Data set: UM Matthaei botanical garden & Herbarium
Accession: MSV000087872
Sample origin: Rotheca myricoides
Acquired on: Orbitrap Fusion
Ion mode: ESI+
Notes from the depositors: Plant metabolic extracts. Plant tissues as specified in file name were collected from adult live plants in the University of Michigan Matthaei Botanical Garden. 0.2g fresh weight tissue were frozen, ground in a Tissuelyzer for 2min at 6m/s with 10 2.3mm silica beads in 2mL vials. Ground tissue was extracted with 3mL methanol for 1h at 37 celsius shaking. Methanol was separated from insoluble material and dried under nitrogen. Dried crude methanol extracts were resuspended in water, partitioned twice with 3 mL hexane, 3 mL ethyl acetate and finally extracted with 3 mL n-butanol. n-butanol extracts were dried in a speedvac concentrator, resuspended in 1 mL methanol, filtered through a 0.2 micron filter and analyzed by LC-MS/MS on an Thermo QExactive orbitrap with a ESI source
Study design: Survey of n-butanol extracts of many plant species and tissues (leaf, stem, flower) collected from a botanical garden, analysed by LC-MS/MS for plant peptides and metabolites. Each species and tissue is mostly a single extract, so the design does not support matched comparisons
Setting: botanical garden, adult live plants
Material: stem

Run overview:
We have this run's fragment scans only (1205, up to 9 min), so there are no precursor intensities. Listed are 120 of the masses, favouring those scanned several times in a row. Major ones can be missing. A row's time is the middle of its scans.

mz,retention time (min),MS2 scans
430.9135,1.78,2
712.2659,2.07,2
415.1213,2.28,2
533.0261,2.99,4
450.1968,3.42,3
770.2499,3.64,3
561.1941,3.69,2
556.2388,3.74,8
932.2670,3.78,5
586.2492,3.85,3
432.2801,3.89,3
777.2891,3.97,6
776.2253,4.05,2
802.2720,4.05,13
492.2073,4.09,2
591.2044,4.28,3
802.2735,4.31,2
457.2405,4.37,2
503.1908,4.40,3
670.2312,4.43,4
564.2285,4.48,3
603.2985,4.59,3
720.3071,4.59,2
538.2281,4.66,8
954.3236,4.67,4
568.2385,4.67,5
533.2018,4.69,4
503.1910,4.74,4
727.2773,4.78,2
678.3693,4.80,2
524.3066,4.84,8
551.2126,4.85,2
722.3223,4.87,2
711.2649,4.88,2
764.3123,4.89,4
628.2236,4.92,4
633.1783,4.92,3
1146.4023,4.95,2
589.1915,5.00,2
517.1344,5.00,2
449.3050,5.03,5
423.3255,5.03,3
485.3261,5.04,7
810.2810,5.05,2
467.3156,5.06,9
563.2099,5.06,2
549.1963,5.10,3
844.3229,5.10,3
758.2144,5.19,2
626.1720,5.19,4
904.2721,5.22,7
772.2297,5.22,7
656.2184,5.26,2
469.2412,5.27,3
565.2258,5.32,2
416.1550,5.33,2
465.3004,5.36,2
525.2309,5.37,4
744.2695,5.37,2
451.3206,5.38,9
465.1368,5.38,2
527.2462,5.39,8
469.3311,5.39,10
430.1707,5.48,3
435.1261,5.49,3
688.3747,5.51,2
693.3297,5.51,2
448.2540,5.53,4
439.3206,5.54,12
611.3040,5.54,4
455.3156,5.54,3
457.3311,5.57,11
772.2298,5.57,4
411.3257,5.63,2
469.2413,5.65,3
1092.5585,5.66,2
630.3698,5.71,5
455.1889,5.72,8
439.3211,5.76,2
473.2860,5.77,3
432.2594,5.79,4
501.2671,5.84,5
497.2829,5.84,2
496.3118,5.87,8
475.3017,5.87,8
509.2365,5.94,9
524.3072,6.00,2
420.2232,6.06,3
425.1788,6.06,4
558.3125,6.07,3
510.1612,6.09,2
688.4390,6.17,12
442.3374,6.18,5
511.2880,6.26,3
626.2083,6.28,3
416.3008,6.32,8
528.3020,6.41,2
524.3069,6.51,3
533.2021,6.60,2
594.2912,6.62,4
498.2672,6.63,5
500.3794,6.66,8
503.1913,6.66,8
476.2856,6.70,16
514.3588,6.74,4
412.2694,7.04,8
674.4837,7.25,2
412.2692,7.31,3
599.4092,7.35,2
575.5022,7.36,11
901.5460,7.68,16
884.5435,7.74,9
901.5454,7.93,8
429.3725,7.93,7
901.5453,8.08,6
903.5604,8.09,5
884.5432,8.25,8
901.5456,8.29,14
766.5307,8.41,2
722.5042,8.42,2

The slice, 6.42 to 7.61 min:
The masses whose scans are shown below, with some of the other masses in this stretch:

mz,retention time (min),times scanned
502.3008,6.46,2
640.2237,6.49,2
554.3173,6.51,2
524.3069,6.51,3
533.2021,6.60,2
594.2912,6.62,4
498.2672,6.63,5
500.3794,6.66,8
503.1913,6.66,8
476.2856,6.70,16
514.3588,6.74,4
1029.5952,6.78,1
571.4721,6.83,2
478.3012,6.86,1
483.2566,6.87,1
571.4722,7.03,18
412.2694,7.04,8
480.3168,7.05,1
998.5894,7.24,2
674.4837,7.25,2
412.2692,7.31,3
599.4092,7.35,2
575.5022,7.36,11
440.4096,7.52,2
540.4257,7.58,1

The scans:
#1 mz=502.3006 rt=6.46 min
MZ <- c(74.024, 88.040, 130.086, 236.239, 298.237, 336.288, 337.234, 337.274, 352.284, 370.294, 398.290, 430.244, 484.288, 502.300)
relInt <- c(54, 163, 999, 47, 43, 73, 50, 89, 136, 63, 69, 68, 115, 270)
Small ions: 130.086 C6H12NO2+, 88.040 C3H6NO2+. No formula scored well. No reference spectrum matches.

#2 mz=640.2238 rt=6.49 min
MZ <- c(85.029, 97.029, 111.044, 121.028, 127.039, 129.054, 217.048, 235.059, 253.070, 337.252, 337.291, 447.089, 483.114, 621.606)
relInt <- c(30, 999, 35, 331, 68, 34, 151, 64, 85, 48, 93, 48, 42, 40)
Likely formula C29H34O15 ([M+NH4]+, ion C29H38NO15+).
Peak formulas, by exact mass:
- 483.114 C21H23O13+
- 337.252 C24H33O+
- 253.070 C12H13O6+
- 127.039 C6H7O3+
- 121.028 C7H5O2+
- 97.029 C5H5O2+
Possible structures for C29H34O15 [M+NH4]+ (probability):
- 0.13 O=C(O)CC(=O)OCC1OC(OCCc2ccccc2)C(OC2OCC(O)(COC(=O)c3ccc(O)cc3)C2O)C(O)C1O (in silico)
- 0.03 CCc1ccc(OC2OC(COC(=O)CC(=O)O)C(O)C(O)C2OC2OCC(O)(COC(=O)c3ccc(O)cc3)C2O)cc1 (in silico)
- 0.84 other

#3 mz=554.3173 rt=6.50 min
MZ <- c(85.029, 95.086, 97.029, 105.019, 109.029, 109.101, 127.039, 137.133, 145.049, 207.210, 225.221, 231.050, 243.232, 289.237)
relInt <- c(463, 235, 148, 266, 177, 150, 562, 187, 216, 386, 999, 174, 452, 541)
Best ion formula, uncertain: C25H48NO12+.
Peak formulas, by exact mass:
- 289.237 C16H33O4+
- 243.232 C15H31O2+
- 231.050 C9H11O7+
- 225.221 C15H29O+
- 207.210 C15H27+
- 145.049 C6H9O4+
- 137.133 C10H17+
- 127.039 C6H7O3+
- 109.101 C8H13+
- 109.029 C6H5O2+
- 105.019 C3H5O4+
- 97.029 C5H5O2+
- 95.086 C7H11+
- 85.029 C4H5O2+

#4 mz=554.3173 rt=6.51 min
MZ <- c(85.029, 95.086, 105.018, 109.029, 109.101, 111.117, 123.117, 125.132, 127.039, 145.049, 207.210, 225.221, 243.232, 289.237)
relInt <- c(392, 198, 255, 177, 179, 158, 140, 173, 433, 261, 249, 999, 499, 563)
Best ion formula, uncertain: C25H48NO12+.
Peak formulas, by exact mass:
- 289.237 C16H33O4+
- 243.232 C15H31O2+
- 225.221 C15H29O+
- 207.210 C15H27+
- 145.049 C6H9O4+
- 127.039 C6H7O3+
- 125.132 C9H17+
- 123.117 C9H15+
- 111.117 C8H15+
- 109.101 C8H13+
- 109.029 C6H5O2+
- 105.018 C3H5O4+
- 95.086 C7H11+
- 85.029 C4H5O2+

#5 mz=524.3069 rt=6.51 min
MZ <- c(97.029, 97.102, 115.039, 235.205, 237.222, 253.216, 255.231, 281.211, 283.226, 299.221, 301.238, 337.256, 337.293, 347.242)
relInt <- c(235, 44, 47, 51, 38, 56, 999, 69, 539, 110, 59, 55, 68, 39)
Candidate ion formulas, none certain: C24H46NO11+, score 0.70. The first would be C24H42O11 as [M+NH4]+. Under C24H46NO11+: fragments: 301.238 C17H33O4+, 299.221 C17H31O4+, 283.226 C17H31O3+, 281.211 C17H29O3+, 255.231 C16H31O2+, 253.216 C16H29O2+, 235.205 C16H27O+, 115.039 C5H7O3+, 97.102 C7H13+, 97.029 C5H5O2+. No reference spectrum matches.

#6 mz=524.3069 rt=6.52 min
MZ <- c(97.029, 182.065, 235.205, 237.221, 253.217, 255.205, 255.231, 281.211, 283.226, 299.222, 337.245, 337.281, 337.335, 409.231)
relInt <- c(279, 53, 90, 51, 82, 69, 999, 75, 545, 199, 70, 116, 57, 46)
Candidate ion formulas, none certain: C24H46NO11+, score 0.56. The first would be C24H42O11 as [M+NH4]+. Under C24H46NO11+: assigned ions: 299.222 C17H31O4+, 283.226 C17H31O3+, 281.211 C17H29O3+, 255.231 C16H31O2+, 253.217 C16H29O2+, 237.221 C16H29O+, 235.205 C16H27O+, 182.065 C5H12NO6+, 97.029 C5H5O2+. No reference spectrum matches.

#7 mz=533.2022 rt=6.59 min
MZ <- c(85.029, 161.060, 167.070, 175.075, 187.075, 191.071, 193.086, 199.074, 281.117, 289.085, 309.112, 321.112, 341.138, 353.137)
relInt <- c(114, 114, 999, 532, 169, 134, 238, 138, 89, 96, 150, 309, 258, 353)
Tentatively COc1cc(C2Oc3c(OC)cc(C=CCO)cc3C2COC2OC(CO)C(O)C(O)C2O)cc(OC)c1O or a related isomer (C27H34O12, [M+H-H2O]+). Likely class: 2-arylbenzofuran flavonoids.
Peak formulas, by exact mass:
- 341.138 C20H21O5+
- 321.112 C20H17O4+
- 309.112 C19H17O4+
- 289.085 C19H13O3+
- 281.117 C18H17O3+
- 199.074 C13H11O2+
- 193.086 C11H13O3+
- 191.071 C11H11O3+
- 187.075 C12H11O2+
- 175.075 C11H11O2+
- 167.070 C9H11O3+
- 161.060 C10H9O2+
- 85.029 C4H5O2+

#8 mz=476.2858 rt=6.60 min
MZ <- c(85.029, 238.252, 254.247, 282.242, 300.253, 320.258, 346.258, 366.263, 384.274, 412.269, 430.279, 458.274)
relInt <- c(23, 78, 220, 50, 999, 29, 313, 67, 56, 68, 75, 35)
Likely formula C23H41NO9 ([M+H]+, ion C23H42NO9+). Likely class: Carboxylic acids and derivatives.
Peak formulas, by exact mass:
- 430.279 C22H40NO7+ (CH2O2 lost)
- 412.269 C22H38NO6+ (CH2O2 + H2O lost)
- 384.274 C21H38NO5+ (C2H4O4 lost)
- 366.263 C21H36NO4+
- 346.258 C18H36NO5+
- 300.253 C17H34NO3+
- 282.242 C17H32NO2+
- 254.247 C16H32NO+
- 238.252 C16H32N+

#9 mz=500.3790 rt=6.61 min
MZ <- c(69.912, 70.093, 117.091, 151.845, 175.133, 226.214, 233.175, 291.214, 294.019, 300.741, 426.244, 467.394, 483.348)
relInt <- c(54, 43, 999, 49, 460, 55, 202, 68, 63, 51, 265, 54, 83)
[M+NH4]+ of C24H50O9; best candidate, uncertain: PPG (8), CC(O)COC(C)COC(C)COC(C)COC(C)COC(C)COC(C)COC(C)CO. Likely class: Organooxygen compounds. A better scan would help confirm this.
Peak formulas, by exact mass:
- 233.175 C12H25O4+
- 175.133 C9H19O3+
- 117.091 C6H13O2+
Possible structures for C24H50O9 [M+NH4]+ (probability):
- 0.67 PPG (8), CC(O)COC(C)COC(C)COC(C)COC(C)COC(C)COC(C)COC(C)CO
- 0.05 CC(O)COC(C)COC(C)COC(C)COCC(C)OCC(C)OCC(C)OCC(C)O
- 0.28 other

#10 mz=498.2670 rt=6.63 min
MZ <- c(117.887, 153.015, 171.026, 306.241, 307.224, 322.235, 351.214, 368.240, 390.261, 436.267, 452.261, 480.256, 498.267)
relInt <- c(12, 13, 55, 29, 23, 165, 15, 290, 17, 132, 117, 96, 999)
Comes out with scan 8, and together they fit one molecule, C23H41NO9, as [M+H]+ there and [M+Na]+ here. That would make the ion C23H41NNaO9+.
Peak formulas, by exact mass:
- 498.267 C23H41NNaO9+ precursor
- 480.256 C23H39NNaO8+ (H2O lost)
- 452.261 C22H39NNaO7+ (CH2O2 lost)
- 436.267 C22H39NNaO6+ (CH2O3 lost)
- 390.261 C21H37NNaO4+
- 368.240 C18H35NNaO5+
- 351.214 C18H32NaO5+
- 322.235 C17H33NNaO3+
- 307.224 C17H32NaO3+
- 306.241 C17H33NNaO2+
- 171.026 C5H8NaO5+

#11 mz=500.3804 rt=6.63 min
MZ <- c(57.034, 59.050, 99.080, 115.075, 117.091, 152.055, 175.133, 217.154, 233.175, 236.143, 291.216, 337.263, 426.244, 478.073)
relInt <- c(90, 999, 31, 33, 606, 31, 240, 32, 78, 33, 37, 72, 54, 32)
[M+NH4]+ of C24H50O9, probably PPG (8), CC(O)COC(C)COC(C)COC(C)COC(C)COC(C)COC(C)COC(C)CO. Likely class: Organooxygen compounds.
Peak formulas, by exact mass:
- 233.175 C12H25O4+
- 175.133 C9H19O3+
- 117.091 C6H13O2+
- 59.050 C3H7O+
- 57.034 C3H5O+
Possible structures for C24H50O9 [M+NH4]+ (probability):
- 0.71 PPG (8), CC(O)COC(C)COC(C)COC(C)COC(C)COC(C)COC(C)COC(C)CO
- 0.06 CC(O)COC(C)COC(C)COC(C)COCC(C)OCC(C)OCC(C)OCC(C)O
- 0.23 other

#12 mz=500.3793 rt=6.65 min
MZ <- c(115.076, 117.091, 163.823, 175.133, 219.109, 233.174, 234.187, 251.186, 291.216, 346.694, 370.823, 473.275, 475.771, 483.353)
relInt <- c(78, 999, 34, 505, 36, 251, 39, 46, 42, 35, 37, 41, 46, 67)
[M+NH4]+ of C24H50O9, probably PPG (8), CC(O)COC(C)COC(C)COC(C)COC(C)COC(C)COC(C)COC(C)CO. Likely class: Organooxygen compounds.
Peak formulas, by exact mass:
- 483.353 C24H51O9+ (NH3 lost)
- 251.186 C12H27O5+
- 233.174 C12H25O4+
- 175.133 C9H19O3+
- 117.091 C6H13O2+
- 115.076 C6H11O2+
Possible structures for C24H50O9 [M+NH4]+ (probability):
- 0.76 PPG (8), CC(O)COC(C)COC(C)COC(C)COC(C)COC(C)COC(C)COC(C)CO
- 0.05 OCCCOCCCOCCCOCCCOCCCOCCCOCCCOCCCO
- 0.04 CC(O)COC(C)COC(C)COC(C)COCC(C)OCC(C)OCC(C)OCC(C)O
- 0.15 other

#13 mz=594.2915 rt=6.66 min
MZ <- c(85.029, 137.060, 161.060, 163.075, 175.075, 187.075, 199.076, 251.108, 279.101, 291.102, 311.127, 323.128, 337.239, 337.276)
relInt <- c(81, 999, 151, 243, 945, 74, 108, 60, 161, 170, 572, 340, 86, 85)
Likely formula C30H40O11 ([M+NH4]+, ion C30H44NO11+). Likely class: 2-arylbenzofuran flavonoids.
Peak formulas, by exact mass:
- 323.128 C20H19O4+
- 311.127 C19H19O4+
- 291.102 C19H15O3+
- 279.101 C18H15O3+
- 199.076 C13H11O2+
- 187.075 C12H11O2+
- 175.075 C11H11O2+
- 163.075 C10H11O2+
- 161.060 C10H9O2+
- 137.060 C8H9O2+
- 85.029 C4H5O2+
Possible structures for C30H40O11 [M+NH4]+ (probability):
- 0.12 CCCCOCC=Cc1cc(OC)c2c(c1)C(CO)C(c1ccc(OC3OC(CO)C(O)C(O)C3O)c(OC)c1)O2 (in silico)
- 0.88 other

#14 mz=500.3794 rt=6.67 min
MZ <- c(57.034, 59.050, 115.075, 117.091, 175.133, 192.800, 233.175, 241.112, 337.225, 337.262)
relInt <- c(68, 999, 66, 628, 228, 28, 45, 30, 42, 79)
[M+NH4]+ of C24H50O9, probably PPG (8), CC(O)COC(C)COC(C)COC(C)COC(C)COC(C)COC(C)COC(C)CO. Likely class: Organooxygen compounds.
Peak formulas, by exact mass:
- 233.175 C12H25O4+
- 175.133 C9H19O3+
- 117.091 C6H13O2+
- 115.075 C6H11O2+
- 59.050 C3H7O+
- 57.034 C3H5O+
Possible structures for C24H50O9 [M+NH4]+ (probability):
- 0.72 PPG (8), CC(O)COC(C)COC(C)COC(C)COC(C)COC(C)COC(C)COC(C)CO
- 0.06 CC(O)COC(C)COC(C)COC(C)COCC(C)OCC(C)OCC(C)OCC(C)O
- 0.22 other

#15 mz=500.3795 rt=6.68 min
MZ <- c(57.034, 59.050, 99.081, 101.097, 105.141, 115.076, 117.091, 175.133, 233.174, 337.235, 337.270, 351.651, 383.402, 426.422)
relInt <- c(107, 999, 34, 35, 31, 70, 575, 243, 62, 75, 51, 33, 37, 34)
[M+NH4]+ of C24H50O9, probably PPG (8), CC(O)COC(C)COC(C)COC(C)COC(C)COC(C)COC(C)COC(C)CO. Likely class: Organooxygen compounds.
Peak formulas, by exact mass:
- 233.174 C12H25O4+
- 175.133 C9H19O3+
- 117.091 C6H13O2+
- 115.076 C6H11O2+
- 59.050 C3H7O+
- 57.034 C3H5O+
Possible structures for C24H50O9 [M+NH4]+ (probability):
- 0.72 PPG (8), CC(O)COC(C)COC(C)COC(C)COC(C)COC(C)COC(C)COC(C)CO
- 0.06 CC(O)COC(C)COC(C)COC(C)COCC(C)OCC(C)OCC(C)OCC(C)O
- 0.22 other

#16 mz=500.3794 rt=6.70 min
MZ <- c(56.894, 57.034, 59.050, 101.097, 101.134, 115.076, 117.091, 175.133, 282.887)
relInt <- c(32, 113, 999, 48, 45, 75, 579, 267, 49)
[M+NH4]+ of C24H50O9, probably PPG (8), CC(O)COC(C)COC(C)COC(C)COC(C)COC(C)COC(C)COC(C)CO. Likely class: Organooxygen compounds.
Peak formulas, by exact mass:
- 175.133 C9H19O3+
- 117.091 C6H13O2+
- 115.076 C6H11O2+
- 101.097 C6H13O+
- 59.050 C3H7O+
- 57.034 C3H5O+
Possible structures for C24H50O9 [M+NH4]+ (probability):
- 0.72 PPG (8), CC(O)COC(C)COC(C)COC(C)COC(C)COC(C)COC(C)COC(C)CO
- 0.06 CC(O)COC(C)COC(C)COC(C)COCC(C)OCC(C)OCC(C)OCC(C)O
- 0.22 other

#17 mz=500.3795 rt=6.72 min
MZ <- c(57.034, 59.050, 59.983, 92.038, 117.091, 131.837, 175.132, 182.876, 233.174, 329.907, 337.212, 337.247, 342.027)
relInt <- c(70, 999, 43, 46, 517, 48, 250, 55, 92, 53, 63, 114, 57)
[M+NH4]+ of C24H50O9, probably PPG (8), CC(O)COC(C)COC(C)COC(C)COC(C)COC(C)COC(C)COC(C)CO. Likely class: Organooxygen compounds.
Peak formulas, by exact mass:
- 233.174 C12H25O4+
- 175.132 C9H19O3+
- 117.091 C6H13O2+
- 59.050 C3H7O+
- 57.034 C3H5O+
Possible structures for C24H50O9 [M+NH4]+ (probability):
- 0.71 PPG (8), CC(O)COC(C)COC(C)COC(C)COC(C)COC(C)COC(C)COC(C)CO
- 0.06 CC(O)COC(C)COC(C)COC(C)COCC(C)OCC(C)OCC(C)OCC(C)O
- 0.23 other

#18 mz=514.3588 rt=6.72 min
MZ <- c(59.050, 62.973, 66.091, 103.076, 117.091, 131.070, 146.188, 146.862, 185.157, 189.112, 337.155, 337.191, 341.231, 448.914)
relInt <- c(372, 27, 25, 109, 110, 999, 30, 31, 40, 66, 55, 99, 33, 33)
Likely formula C24H48O10 ([M+NH4]+, ion C24H52NO10+).
Peak formulas, by exact mass:
- 189.112 C9H17O4+
- 131.070 C6H11O3+
- 117.091 C6H13O2+
- 103.076 C5H11O2+
- 59.050 C3H7O+
Possible structures for C24H48O10 [M+NH4]+ (probability):
- 0.16 CC(O)COC(C)COC(C)COC(C)COC(C)COC(C)COC(C)COC(C)C(=O)O (in silico)
- 0.08 CC(O)COC(C)COC(C)COC(C)C(=O)OC(C)COC(C)COC(C)COC(C)CO
- 0.04 CC(O)COC(C)COC(C)COC(C)COC(C)COC(C)COC(C)COCCC(=O)O
- 0.72 other

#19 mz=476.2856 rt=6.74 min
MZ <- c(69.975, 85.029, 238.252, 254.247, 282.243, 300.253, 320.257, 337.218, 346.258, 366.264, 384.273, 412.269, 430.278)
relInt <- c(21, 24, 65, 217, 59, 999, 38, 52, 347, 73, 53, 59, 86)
Likely formula C23H41NO9 ([M+H]+, ion C23H42NO9+). Likely class: Carboxylic acids and derivatives.
Peak formulas, by exact mass:
- 412.269 C22H38NO6+ (CH2O2 + H2O lost)
- 366.264 C21H36NO4+
- 346.258 C18H36NO5+
- 300.253 C17H34NO3+
- 282.243 C17H32NO2+
- 254.247 C16H32NO+
- 238.252 C16H32N+

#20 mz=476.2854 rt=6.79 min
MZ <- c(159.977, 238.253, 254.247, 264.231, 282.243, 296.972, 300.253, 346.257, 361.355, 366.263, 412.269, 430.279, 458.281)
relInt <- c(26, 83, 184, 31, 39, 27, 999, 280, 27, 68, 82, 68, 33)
Likely formula C23H41NO9 ([M+H]+, ion C23H42NO9+). Likely class: Carboxylic acids and derivatives.
Peak formulas, by exact mass:
- 430.279 C22H40NO7+ (CH2O2 lost)
- 412.269 C22H38NO6+ (CH2O2 + H2O lost)
- 366.263 C21H36NO4+
- 300.253 C17H34NO3+
- 254.247 C16H32NO+
- 238.253 C16H32N+

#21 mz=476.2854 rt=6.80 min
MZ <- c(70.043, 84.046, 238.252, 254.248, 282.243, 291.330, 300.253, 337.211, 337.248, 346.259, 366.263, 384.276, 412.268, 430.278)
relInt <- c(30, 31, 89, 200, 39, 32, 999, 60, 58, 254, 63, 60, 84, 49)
Likely formula C23H41NO9 ([M+H]+, ion C23H42NO9+). Likely class: Carboxylic acids and derivatives.
Peak formulas, by exact mass:
- 366.263 C21H36NO4+
- 346.259 C18H36NO5+
- 300.253 C17H34NO3+
- 254.248 C16H32NO+
- 238.252 C16H32N+

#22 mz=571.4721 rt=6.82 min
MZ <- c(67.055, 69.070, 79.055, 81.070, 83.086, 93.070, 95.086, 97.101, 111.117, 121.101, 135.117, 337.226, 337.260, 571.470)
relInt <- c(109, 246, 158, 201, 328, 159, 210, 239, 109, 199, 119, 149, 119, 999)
Best ion formula, uncertain: C37H63O4+.
Peak formulas, by exact mass:
- 571.470 C37H63O4+ precursor
- 135.117 C10H15+
- 121.101 C9H13+
- 111.117 C8H15+
- 97.101 C7H13+
- 95.086 C7H11+
- 93.070 C7H9+
- 83.086 C6H11+
- 81.070 C6H9+
- 79.055 C6H7+
- 69.070 C5H9+
- 67.055 C5H7+

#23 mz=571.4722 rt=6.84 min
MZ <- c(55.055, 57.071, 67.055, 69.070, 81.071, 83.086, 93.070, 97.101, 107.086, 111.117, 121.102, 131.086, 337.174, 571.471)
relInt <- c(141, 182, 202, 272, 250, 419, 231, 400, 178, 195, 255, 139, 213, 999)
Best ion formula, uncertain: C37H63O4+.
Peak formulas, by exact mass:
- 571.471 C37H63O4+ precursor
- 131.086 C10H11+
- 121.102 C9H13+
- 111.117 C8H15+
- 107.086 C8H11+
- 97.101 C7H13+
- 93.070 C7H9+
- 83.086 C6H11+
- 81.071 C6H9+
- 69.070 C5H9+
- 67.055 C5H7+
- 57.071 C4H9+
- 55.055 C4H7+

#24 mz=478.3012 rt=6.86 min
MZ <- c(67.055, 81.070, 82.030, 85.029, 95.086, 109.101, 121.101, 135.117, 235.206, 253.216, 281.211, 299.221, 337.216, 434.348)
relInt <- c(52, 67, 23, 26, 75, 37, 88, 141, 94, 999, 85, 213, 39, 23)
Best ion formula, uncertain: C23H44NO9+. This ion alone may not settle the call.
Peak formulas, by exact mass:
- 299.221 C17H31O4+
- 281.211 C17H29O3+
- 253.216 C16H29O2+
- 235.206 C16H27O+
- 135.117 C10H15+
- 121.101 C9H13+
- 95.086 C7H11+
- 81.070 C6H9+
- 67.055 C5H7+

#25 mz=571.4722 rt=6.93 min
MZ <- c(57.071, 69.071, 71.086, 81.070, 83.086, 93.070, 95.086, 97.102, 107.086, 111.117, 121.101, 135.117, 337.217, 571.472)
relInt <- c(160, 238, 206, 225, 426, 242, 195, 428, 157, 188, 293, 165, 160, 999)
Best ion formula, uncertain: C37H63O4+.
Peak formulas, by exact mass:
- 571.472 C37H63O4+ precursor
- 135.117 C10H15+
- 121.101 C9H13+
- 111.117 C8H15+
- 107.086 C8H11+
- 97.102 C7H13+
- 95.086 C7H11+
- 93.070 C7H9+
- 83.086 C6H11+
- 81.070 C6H9+
- 71.086 C5H11+
- 69.071 C5H9+
- 57.071 C4H9+

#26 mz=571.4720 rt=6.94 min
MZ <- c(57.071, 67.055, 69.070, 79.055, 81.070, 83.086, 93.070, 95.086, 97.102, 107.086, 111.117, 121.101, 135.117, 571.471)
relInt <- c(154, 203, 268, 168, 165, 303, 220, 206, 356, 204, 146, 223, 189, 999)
Best ion formula, uncertain: C37H63O4+.
Peak formulas, by exact mass:
- 571.471 C37H63O4+ precursor
- 135.117 C10H15+
- 121.101 C9H13+
- 111.117 C8H15+
- 107.086 C8H11+
- 97.102 C7H13+
- 95.086 C7H11+
- 93.070 C7H9+
- 83.086 C6H11+
- 81.070 C6H9+
- 79.055 C6H7+
- 69.070 C5H9+
- 67.055 C5H7+
- 57.071 C4H9+

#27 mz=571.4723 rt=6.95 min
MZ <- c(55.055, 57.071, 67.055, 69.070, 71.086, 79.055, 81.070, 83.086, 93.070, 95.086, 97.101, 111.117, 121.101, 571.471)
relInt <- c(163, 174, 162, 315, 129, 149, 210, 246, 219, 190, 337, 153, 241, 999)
Best ion formula, uncertain: C37H63O4+.
Peak formulas, by exact mass:
- 571.471 C37H63O4+ precursor
- 121.101 C9H13+
- 111.117 C8H15+
- 97.101 C7H13+
- 95.086 C7H11+
- 93.070 C7H9+
- 83.086 C6H11+
- 81.070 C6H9+
- 79.055 C6H7+
- 71.086 C5H11+
- 69.070 C5H9+
- 67.055 C5H7+
- 57.071 C4H9+
- 55.055 C4H7+

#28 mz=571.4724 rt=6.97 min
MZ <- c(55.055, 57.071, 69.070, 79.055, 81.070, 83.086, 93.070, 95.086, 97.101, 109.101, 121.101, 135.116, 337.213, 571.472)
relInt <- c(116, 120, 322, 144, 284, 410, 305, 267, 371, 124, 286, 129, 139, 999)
Best ion formula, uncertain: C37H63O4+.
Peak formulas, by exact mass:
- 571.472 C37H63O4+ precursor
- 135.116 C10H15+
- 121.101 C9H13+
- 109.101 C8H13+
- 97.101 C7H13+
- 95.086 C7H11+
- 93.070 C7H9+
- 83.086 C6H11+
- 81.070 C6H9+
- 79.055 C6H7+
- 69.070 C5H9+
- 57.071 C4H9+
- 55.055 C4H7+

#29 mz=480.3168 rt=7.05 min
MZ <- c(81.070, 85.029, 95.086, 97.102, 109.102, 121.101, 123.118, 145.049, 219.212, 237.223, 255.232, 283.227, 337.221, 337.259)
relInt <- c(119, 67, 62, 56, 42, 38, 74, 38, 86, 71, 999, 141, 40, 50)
Candidate ion formulas, none certain: C23H46NO9+, score 0.50. Under C23H46NO9+: fragment formulas: 337.259 C17H37O6+, 283.227 C17H31O3+, 255.232 C16H31O2+, 123.118 C9H15+, 109.102 C8H13+, 97.102 C7H13+, 95.086 C7H11+, 85.029 C4H5O2+, 81.070 C6H9+. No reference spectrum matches.

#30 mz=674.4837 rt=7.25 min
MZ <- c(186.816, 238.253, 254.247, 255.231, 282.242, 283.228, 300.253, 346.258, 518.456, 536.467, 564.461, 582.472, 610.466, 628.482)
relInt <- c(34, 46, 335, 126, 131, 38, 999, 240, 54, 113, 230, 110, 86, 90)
Candidate ion formulas, none certain: C36H68NO10+, score 0.84. Under C36H68NO10+: fragments: 582.472 C34H64NO6+, 536.467 C33H62NO4+, 518.456 C33H60NO3+, 346.258 C18H36NO5+, 300.253 C17H34NO3+, 282.242 C17H32NO2+, 254.247 C16H32NO+, 238.253 C16H32N+. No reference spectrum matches.

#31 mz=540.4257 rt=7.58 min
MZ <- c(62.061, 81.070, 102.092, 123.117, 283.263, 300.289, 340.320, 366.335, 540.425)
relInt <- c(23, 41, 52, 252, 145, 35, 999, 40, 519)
The ion is C31H58NO6+. Likely class: Fatty Acyls.
Peak formulas, by exact mass:
- 540.425 C31H58NO6+ precursor
- 340.320 C21H42NO2+
- 283.263 C18H35O2+
- 123.117 C9H15+
- 102.092 C5H12NO+
- 81.070 C6H9+

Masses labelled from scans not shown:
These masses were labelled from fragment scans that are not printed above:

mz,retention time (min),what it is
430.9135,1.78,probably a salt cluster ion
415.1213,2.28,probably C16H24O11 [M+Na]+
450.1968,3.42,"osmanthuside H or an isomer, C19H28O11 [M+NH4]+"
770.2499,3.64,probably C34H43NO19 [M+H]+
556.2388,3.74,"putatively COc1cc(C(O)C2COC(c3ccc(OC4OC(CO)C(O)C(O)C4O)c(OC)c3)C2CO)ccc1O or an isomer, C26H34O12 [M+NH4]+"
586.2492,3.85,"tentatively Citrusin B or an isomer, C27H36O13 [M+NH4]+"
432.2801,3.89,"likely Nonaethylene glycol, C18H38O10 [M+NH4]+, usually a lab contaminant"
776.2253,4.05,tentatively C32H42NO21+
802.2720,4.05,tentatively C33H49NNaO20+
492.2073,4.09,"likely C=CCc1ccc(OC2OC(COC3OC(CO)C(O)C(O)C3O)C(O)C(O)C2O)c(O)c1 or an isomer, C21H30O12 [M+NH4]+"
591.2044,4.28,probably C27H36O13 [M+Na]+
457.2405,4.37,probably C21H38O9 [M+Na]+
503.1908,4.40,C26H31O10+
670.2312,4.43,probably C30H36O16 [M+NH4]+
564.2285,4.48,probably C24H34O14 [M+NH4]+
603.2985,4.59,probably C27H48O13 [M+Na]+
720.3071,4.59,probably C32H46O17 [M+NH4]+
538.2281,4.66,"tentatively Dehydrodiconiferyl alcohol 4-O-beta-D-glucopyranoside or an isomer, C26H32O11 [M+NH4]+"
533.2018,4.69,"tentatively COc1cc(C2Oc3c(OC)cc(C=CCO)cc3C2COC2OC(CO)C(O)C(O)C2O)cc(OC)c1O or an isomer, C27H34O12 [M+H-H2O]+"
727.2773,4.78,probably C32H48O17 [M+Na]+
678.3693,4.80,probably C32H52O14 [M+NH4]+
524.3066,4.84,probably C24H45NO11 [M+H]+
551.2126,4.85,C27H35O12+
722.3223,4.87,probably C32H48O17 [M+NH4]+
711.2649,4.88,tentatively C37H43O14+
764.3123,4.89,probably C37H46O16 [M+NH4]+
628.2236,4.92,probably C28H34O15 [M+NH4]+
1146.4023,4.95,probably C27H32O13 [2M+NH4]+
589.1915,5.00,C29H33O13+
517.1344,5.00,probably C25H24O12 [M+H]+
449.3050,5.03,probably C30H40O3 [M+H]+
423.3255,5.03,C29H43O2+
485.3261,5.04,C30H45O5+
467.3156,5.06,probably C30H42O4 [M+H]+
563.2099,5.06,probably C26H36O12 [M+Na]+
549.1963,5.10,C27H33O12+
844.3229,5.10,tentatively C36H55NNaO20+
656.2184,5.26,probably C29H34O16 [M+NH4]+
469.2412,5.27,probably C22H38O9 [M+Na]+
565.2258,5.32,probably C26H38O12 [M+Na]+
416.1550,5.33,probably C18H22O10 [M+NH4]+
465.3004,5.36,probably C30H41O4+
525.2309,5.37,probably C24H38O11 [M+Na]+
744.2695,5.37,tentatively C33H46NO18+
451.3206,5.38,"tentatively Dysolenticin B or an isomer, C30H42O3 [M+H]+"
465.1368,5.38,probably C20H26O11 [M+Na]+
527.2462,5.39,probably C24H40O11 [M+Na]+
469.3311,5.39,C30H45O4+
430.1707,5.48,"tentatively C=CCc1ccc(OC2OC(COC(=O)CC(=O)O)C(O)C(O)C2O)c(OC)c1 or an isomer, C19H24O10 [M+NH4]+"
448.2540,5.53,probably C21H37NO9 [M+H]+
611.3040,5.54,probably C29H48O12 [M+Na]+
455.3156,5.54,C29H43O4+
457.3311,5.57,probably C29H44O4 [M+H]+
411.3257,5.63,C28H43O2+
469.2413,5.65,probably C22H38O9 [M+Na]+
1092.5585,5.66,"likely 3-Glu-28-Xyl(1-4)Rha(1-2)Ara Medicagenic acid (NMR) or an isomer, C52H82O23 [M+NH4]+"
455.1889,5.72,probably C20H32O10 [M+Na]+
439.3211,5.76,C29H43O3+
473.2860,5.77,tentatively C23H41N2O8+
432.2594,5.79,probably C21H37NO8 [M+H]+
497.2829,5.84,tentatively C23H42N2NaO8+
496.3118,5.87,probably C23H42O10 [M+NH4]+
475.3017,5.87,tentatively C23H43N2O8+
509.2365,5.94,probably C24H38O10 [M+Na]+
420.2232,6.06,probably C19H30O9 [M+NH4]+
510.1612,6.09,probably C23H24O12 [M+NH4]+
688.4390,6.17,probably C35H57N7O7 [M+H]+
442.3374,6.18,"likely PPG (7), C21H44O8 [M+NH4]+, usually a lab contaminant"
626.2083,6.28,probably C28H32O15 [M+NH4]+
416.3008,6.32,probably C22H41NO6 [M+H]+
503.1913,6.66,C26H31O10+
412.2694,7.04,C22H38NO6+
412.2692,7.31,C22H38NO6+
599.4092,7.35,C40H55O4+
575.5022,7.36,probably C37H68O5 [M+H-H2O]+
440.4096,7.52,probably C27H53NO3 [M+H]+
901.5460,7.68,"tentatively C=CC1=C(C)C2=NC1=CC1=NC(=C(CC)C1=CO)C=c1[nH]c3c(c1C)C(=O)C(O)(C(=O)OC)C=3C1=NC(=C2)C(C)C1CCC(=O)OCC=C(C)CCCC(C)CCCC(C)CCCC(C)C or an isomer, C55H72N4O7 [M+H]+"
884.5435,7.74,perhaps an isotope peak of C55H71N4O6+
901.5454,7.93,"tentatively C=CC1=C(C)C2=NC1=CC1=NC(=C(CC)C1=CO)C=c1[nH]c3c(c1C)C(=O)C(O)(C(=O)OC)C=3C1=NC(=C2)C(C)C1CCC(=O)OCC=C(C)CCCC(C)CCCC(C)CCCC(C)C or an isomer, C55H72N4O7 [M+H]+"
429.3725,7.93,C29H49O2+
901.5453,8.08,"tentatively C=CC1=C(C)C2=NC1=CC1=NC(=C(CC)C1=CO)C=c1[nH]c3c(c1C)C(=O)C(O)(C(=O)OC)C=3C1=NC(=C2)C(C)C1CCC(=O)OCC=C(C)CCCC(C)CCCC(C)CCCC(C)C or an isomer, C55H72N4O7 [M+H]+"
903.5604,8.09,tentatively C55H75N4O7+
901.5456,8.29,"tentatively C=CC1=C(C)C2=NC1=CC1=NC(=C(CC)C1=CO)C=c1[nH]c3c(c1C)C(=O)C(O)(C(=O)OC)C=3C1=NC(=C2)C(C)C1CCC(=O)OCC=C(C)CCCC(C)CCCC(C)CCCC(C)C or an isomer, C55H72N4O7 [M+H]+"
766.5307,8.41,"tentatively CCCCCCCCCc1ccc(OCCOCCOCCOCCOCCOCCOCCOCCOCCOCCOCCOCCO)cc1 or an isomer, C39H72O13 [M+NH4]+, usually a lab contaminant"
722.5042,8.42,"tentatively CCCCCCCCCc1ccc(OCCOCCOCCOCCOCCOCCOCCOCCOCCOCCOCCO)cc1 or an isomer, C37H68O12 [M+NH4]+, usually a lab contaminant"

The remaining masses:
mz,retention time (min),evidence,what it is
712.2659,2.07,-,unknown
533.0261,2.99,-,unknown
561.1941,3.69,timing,probably [M+Na]+ of the molecule that gives 556.2388 (C26H34O12)
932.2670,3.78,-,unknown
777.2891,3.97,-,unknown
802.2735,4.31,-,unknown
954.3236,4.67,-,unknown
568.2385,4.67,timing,probably [M+NH4]+ of the molecule that gives 533.2018 (C27H34O12)
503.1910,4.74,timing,probably [M+H-H2O]+ of the molecule that gives 538.2281 (C26H32O11)
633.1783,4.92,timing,probably [M+Na]+ of the molecule that gives 628.2236 (C28H34O15)
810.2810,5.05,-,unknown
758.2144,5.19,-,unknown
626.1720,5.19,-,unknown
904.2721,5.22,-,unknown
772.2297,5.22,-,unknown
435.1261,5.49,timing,probably [M+Na]+ of the molecule that gives 430.1707 (C19H24O10)
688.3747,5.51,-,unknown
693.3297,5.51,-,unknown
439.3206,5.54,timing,probably [M+H-H2O]+ of the molecule that gives 457.3311 (C29H44O4)
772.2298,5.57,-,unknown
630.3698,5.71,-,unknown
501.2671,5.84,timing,probably [M+Na]+ of the molecule that gives 496.3118 (C23H42O10)
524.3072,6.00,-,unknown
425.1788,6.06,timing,probably [M+Na]+ of the molecule that gives 420.2232 (C19H30O9)
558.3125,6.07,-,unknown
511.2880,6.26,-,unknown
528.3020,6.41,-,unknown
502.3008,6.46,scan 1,unknown
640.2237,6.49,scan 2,probably C29H34O15 [M+NH4]+
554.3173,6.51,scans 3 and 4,tentatively C25H48NO12+
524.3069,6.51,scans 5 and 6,unknown
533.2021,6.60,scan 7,"tentatively COc1cc(C2Oc3c(OC)cc(C=CCO)cc3C2COC2OC(CO)C(O)C(O)C2O)cc(OC)c1O or an isomer, C27H34O12 [M+H-H2O]+"
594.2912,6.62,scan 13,probably C30H40O11 [M+NH4]+
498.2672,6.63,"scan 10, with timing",probably [M+Na]+ of the molecule that gives 476.2856 (C23H41NO9)
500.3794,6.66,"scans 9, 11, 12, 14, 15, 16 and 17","likely PPG (8), C24H50O9 [M+NH4]+, usually a lab contaminant"
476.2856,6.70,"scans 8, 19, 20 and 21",probably C23H41NO9 [M+H]+
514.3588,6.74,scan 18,probably C24H48O10 [M+NH4]+
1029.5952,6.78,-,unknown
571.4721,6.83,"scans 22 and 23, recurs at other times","tentatively C37H63O4+ (perhaps background, or a peak's tail)"
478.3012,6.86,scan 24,tentatively C23H44NO9+
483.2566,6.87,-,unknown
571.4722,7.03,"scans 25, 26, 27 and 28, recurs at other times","tentatively C37H63O4+ (perhaps background, or a peak's tail)"
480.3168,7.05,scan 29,unknown
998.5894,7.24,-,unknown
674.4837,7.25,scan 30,unknown
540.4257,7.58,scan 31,C31H58NO6+
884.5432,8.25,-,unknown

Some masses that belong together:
- At 3.74 min, 2 masses probably come from one molecule, putatively COc1cc(C(O)C2COC(c3ccc(OC4OC(CO)C(O)C(O)C4O)c(OC)c3)C2CO)ccc1O or an isomer (C26H34O12): 556.2388 [M+NH4]+ and 561.1941 [M+Na]+.
- At 4.66 min, 2 masses probably come from one molecule, tentatively Dehydrodiconiferyl alcohol 4-O-beta-D-glucopyranoside or an isomer (C26H32O11): 538.2281 [M+NH4]+ and 503.1910 [M+H-H2O]+.
- At 4.69 min, 2 masses probably come from one molecule, tentatively COc1cc(C2Oc3c(OC)cc(C=CCO)cc3C2COC2OC(CO)C(O)C(O)C2O)cc(OC)c1O or an isomer (C27H34O12): 533.2018 [M+H-H2O]+ and 568.2385 [M+NH4]+.
- At 4.92 min, 2 masses probably come from one molecule, C28H34O15: 628.2236 [M+NH4]+ and 633.1783 [M+Na]+.
- At 5.48 min, 2 masses probably come from one molecule, tentatively C=CCc1ccc(OC2OC(COC(=O)CC(=O)O)C(O)C(O)C2O)c(OC)c1 or an isomer (C19H24O10): 430.1707 [M+NH4]+ and 435.1261 [M+Na]+.
- At 5.57 min, 2 masses probably come from one molecule, C29H44O4: 457.3311 [M+H]+ and 439.3206 [M+H-H2O]+.
- At 5.87 min, 2 masses probably come from one molecule, C23H42O10: 496.3118 [M+NH4]+ and 501.2671 [M+Na]+.
- At 6.06 min, 2 masses probably come from one molecule, C19H30O9: 420.2232 [M+NH4]+ and 425.1788 [M+Na]+.
- At 6.70 min, 2 masses probably come from one molecule, C23H41NO9: 476.2856 [M+H]+ and 498.2672 [M+Na]+.